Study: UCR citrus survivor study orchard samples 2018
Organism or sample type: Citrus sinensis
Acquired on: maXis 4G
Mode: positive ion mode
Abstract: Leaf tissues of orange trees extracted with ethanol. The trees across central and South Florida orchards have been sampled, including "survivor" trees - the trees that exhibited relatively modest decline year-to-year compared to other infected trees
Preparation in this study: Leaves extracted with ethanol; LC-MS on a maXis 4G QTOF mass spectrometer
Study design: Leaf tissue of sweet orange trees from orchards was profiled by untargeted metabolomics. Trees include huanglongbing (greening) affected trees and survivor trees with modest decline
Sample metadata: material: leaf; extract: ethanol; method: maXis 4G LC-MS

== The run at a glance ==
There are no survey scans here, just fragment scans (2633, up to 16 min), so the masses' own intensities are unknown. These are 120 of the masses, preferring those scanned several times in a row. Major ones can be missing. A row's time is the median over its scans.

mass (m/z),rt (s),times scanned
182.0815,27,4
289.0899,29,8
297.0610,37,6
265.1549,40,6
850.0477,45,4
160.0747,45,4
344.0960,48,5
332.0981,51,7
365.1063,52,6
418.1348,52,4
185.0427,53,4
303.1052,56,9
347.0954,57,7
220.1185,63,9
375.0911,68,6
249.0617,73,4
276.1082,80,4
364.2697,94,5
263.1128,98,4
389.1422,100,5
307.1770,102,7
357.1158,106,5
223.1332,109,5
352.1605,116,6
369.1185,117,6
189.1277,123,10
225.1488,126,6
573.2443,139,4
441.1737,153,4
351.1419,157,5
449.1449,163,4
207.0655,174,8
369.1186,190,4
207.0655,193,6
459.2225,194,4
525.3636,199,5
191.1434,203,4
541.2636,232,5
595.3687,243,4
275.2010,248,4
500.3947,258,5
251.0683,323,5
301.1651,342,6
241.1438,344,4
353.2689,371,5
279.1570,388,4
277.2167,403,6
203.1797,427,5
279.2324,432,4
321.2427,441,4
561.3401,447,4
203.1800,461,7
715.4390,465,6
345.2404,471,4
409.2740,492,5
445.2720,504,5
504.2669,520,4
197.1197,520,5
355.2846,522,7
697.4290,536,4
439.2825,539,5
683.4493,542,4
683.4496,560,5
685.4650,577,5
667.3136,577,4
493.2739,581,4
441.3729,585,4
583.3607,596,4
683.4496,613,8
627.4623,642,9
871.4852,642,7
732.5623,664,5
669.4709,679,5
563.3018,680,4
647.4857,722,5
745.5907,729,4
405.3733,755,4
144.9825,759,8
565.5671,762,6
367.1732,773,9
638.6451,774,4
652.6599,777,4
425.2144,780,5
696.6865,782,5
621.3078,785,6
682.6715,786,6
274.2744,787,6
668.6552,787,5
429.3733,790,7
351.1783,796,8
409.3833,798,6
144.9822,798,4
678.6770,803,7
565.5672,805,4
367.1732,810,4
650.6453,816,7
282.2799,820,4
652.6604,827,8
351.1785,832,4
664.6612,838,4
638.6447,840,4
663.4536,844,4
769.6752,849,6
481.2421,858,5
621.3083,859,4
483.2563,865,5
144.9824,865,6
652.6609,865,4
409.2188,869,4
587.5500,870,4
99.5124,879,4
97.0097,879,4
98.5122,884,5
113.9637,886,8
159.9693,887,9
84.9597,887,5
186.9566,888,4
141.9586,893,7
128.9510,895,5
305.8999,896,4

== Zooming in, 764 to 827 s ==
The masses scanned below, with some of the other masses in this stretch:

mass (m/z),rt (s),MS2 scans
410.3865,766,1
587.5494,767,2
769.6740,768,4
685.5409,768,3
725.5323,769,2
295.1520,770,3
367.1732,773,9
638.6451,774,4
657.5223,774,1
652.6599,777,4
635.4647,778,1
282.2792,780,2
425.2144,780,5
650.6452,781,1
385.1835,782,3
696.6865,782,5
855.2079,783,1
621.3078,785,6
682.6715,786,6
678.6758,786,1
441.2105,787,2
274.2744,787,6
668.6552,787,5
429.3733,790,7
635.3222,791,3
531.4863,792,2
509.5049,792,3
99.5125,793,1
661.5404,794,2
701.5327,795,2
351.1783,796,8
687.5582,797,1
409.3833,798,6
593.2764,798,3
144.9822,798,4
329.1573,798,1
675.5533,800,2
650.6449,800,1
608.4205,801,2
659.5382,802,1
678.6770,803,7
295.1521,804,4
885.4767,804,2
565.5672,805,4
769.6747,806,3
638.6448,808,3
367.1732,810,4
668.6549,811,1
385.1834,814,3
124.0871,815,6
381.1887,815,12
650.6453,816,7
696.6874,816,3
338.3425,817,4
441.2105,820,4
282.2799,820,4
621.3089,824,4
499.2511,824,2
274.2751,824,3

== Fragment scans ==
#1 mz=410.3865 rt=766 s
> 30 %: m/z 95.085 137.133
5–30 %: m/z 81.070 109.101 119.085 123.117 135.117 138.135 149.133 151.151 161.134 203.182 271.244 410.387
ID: Ion formula C30H49+; adduct and structure open. The selected precursor is its M+1 isotope peak.

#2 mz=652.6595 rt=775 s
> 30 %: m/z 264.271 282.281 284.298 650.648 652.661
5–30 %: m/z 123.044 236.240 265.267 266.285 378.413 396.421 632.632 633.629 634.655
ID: Ion formula probably C42H86NO3+.

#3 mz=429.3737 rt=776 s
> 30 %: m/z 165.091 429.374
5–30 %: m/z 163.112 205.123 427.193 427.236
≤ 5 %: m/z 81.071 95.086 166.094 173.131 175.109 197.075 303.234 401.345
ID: Ion formula C29H49O2+; adduct and structure open.
Peak assignments:
- 81.071 C6H9+
- 95.086 C7H11+
- 163.112 C11H15O+
- 165.091 C10H13O2+
- 205.123 C13H17O2+
- 429.374 C29H49O2+ (precursor)

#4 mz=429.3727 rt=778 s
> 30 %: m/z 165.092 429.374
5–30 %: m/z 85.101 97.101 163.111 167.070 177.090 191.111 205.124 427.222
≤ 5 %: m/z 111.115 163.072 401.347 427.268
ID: Ion formula C29H49O2+; adduct and structure open.
Peak assignments:
- 85.101 C6H13+
- 97.101 C7H13+
- 163.111 C11H15O+
- 165.092 C10H13O2+
- 429.374 C29H49O2+ (precursor)

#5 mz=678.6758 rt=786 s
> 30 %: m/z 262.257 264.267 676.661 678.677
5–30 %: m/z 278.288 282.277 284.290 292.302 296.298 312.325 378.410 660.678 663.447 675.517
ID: Fragments are those of a ceramide. Mass fits Cer 18:1;O2/26:0, C44H87NO3, as [M+H]+. Double-bond positions are not determined.
Peak assignments:
- 312.325 C20H42NO+
- 378.410 C26H52N+
- 678.677 C44H88NO3+ (precursor)

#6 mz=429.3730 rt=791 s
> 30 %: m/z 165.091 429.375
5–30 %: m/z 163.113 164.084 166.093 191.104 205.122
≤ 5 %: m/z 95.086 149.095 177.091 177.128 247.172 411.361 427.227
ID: Ion formula C29H49O2+; adduct and structure open. Likely class: Prenol lipids.
Possible structures for C29H48O2 [M+H]+ (probability):
- Cc1c(C)c2c(c(C)c1O)CCC(C)(C=CCC(C)CCCC(C)CCCC(C)C)O2: 26%
- something else: 74%
Peak assignments:
- 95.086 C7H11+
- 165.091 C10H13O2+
- 177.091 C11H13O2+
- 177.128 C12H17O+
- 205.122 C13H17O2+
- 429.375 C29H49O2+ (precursor)

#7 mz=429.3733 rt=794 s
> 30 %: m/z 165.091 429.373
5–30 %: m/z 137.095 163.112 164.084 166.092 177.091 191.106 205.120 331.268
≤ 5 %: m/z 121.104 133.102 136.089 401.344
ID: Ion formula C29H49O2+; adduct and structure open.
Peak assignments:
- 133.102 C10H13+
- 163.112 C11H15O+
- 165.091 C10H13O2+
- 177.091 C11H13O2+
- 191.106 C12H15O2+
- 429.373 C29H49O2+ (precursor)

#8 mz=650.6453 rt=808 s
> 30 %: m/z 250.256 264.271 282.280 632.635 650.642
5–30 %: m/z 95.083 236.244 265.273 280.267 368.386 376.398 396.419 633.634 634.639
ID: Fragments are those of a ceramide. Mass fits Cer 18:1;O2/24:0, C42H83NO3, as [M+H]+. Double-bond positions are not determined.
Peak assignments:
- 282.280 C18H36NO+
- 632.635 C42H82NO2+
- 650.642 C42H84NO3+ (precursor)

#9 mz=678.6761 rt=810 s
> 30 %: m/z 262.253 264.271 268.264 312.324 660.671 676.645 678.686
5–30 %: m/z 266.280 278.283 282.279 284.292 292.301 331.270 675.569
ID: Fragments are those of a ceramide. Mass fits Cer 44:1;O2, C44H87NO3, as [M+H]+. Only the total of carbons and double bonds is known.
Peak assignments:
- 262.253 C18H32N+
- 268.264 C17H34NO+
- 282.279 C18H36NO+

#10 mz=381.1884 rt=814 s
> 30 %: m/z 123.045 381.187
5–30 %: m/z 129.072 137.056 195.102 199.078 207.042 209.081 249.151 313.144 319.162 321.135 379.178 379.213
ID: Ion formula probably C18H30NaO7+. The call may need more than this one scan.

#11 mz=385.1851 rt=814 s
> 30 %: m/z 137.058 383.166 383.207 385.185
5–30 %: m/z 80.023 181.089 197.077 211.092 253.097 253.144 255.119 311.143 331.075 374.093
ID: Ion formula probably C19H29O8+. This scan alone may not settle the call. Some main peaks are unassigned, so the spectrum may be mixed.

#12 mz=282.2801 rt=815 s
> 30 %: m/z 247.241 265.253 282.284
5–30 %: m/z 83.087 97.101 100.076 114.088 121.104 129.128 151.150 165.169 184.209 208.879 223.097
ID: Neutral losses: NH3 to 265.253. Fragments with one fitting formula: 129.128 C8H17O+, 100.076 C5H10NO+, 97.101 C7H13+. Formula: undetermined. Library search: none.

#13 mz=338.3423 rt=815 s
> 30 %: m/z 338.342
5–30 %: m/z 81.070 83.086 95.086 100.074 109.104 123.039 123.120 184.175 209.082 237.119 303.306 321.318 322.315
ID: Ion formula probably C22H44NO+.

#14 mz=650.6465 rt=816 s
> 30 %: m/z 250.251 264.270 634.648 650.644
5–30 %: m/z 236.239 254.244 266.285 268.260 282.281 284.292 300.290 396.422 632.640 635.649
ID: [M+H]+ of Cer 18:1;O2/24:0, C42H83NO3 (rule-based lipid annotation).
Peak assignments:
- 266.285 C18H36N+
- 300.290 C18H38NO2+
- 650.644 C42H84NO3+ (precursor)

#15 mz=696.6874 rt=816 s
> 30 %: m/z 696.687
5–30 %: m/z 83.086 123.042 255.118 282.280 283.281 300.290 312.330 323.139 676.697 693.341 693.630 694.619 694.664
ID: Ion formula probably C44H90NO4+. This scan alone may not settle the call.

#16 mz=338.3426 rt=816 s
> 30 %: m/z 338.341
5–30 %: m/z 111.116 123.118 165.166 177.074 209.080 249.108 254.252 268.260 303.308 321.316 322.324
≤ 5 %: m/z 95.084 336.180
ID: Tentatively the lipid FA 22:1 amide (C22H43NO, [M+H]+).

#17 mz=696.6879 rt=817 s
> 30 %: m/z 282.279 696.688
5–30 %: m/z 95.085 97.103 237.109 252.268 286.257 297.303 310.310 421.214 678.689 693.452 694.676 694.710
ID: Tentatively the lipid Cer 44:0;O3 (C44H89NO4, [M+H]+).

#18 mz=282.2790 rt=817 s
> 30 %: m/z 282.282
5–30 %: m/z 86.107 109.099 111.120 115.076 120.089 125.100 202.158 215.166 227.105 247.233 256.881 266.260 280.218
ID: Formula: undetermined. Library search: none.

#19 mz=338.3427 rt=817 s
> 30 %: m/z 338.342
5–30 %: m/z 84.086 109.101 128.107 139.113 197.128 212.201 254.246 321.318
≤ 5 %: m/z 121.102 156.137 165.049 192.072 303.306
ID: Ion formula probably C22H44NO+.

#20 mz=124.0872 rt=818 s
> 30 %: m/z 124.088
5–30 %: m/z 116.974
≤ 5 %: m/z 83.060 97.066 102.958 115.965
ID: Reads as inorganic or metal-containing ion.

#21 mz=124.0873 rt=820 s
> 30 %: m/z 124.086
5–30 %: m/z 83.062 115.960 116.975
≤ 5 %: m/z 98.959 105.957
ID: Ion formula probably C6H10N3+. This scan alone may not settle the call.

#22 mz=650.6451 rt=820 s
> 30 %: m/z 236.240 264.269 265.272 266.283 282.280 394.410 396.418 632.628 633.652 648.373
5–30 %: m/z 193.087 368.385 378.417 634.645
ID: Lipid: Cer 18:1;O2/24:0 (C42H83NO3, [M+H]+). Double-bond positions are not determined.
Peak assignments:
- 264.269 C18H34N+
- 282.280 C18H36NO+

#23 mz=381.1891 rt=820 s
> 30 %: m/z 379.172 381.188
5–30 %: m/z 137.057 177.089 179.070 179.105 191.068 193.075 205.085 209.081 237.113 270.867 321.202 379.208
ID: Ion formula probably C18H30NaO7+. The call may need more than this one scan.

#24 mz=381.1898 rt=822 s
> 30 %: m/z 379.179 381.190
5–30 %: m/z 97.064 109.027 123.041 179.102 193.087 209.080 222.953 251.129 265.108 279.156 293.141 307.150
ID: Ion formula probably C20H29O7+. This scan alone may not settle the call.

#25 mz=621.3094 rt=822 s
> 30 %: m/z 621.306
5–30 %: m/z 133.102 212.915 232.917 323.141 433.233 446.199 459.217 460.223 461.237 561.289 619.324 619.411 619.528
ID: Ion formula probably C37H41N4O5+. This scan alone may not settle the call.

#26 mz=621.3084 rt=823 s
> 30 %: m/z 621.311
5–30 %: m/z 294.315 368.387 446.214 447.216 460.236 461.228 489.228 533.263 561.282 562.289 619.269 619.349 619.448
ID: Ion formula probably C37H41N4O5+.

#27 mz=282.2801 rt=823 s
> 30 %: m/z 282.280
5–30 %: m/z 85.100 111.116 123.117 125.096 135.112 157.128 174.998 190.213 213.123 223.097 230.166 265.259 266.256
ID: Ion formula probably C18H36NO+. This scan alone may not settle the call.

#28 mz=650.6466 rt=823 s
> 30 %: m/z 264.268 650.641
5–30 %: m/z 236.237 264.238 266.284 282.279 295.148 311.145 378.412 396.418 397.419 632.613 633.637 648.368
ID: Lipid: Cer 18:1;O2/24:0 (C42H83NO3, [M+H]+). Double-bond positions are not determined.
Peak assignments:
- 236.237 C16H30N+
- 264.268 C18H34N+
- 266.284 C18H36N+
- 282.279 C18H36NO+
- 650.641 C42H84NO3+ (precursor)

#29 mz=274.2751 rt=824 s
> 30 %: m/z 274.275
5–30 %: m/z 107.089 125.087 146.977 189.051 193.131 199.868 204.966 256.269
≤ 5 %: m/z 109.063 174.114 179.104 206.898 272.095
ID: Ion formula probably C16H36NO2+. This scan alone may not settle the call.

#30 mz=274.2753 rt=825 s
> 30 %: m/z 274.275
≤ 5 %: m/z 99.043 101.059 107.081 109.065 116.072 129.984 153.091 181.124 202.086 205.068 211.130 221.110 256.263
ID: Ion formula probably C16H36NO2+. This scan alone may not settle the call.

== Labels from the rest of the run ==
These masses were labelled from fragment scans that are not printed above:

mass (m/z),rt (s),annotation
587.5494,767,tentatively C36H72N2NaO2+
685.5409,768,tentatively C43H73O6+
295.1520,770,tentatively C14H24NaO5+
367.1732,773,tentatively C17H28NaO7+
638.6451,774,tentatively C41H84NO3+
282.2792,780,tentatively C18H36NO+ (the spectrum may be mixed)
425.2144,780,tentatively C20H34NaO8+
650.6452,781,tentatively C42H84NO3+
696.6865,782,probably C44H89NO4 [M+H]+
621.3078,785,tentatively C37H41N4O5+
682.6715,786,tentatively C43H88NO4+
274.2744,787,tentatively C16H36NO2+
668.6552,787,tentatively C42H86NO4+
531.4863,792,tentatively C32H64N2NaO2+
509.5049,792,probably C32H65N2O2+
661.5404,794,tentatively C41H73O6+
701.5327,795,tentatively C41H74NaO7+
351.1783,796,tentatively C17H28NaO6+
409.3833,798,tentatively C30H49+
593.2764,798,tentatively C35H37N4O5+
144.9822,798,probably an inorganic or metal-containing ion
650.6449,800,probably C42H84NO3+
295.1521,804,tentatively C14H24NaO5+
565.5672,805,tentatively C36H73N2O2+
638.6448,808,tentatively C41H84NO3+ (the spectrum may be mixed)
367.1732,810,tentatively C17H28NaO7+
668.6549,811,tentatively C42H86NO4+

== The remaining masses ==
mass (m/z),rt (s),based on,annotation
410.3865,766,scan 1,perhaps an isotope peak of C30H49+
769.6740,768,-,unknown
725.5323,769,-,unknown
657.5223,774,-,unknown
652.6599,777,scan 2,tentatively C42H86NO3+
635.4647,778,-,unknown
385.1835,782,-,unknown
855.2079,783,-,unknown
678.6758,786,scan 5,"Cer 18:1;O2/26:0, C44H87NO3 [M+H]+"
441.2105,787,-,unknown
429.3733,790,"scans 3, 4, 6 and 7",C29H49O2+
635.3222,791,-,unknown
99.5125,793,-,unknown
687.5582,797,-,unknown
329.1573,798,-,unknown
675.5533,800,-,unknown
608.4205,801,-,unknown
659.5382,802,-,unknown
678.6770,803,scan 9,"Cer 44:1;O2, C44H87NO3 [M+H]+"
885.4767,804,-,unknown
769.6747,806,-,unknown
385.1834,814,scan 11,tentatively C19H29O8+ (the spectrum may be mixed)
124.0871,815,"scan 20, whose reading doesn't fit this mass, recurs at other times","unknown (perhaps background, or a peak's tail)"
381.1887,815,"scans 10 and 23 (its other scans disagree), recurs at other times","tentatively C18H30NaO7+ (perhaps background, or a peak's tail)"
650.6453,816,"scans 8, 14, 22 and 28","Cer 18:1;O2/24:0, C42H83NO3 [M+H]+"
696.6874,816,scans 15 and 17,"tentatively Cer 44:0;O3, C44H89NO4 [M+H]+"
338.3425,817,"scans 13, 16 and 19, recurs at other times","tentatively FA 22:1 amide, C22H43NO [M+H]+, usually a lab contaminant (perhaps background, or a peak's tail)"
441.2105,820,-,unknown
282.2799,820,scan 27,tentatively C18H36NO+
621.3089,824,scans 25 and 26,tentatively C37H41N4O5+
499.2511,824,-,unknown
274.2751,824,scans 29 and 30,tentatively C16H36NO2+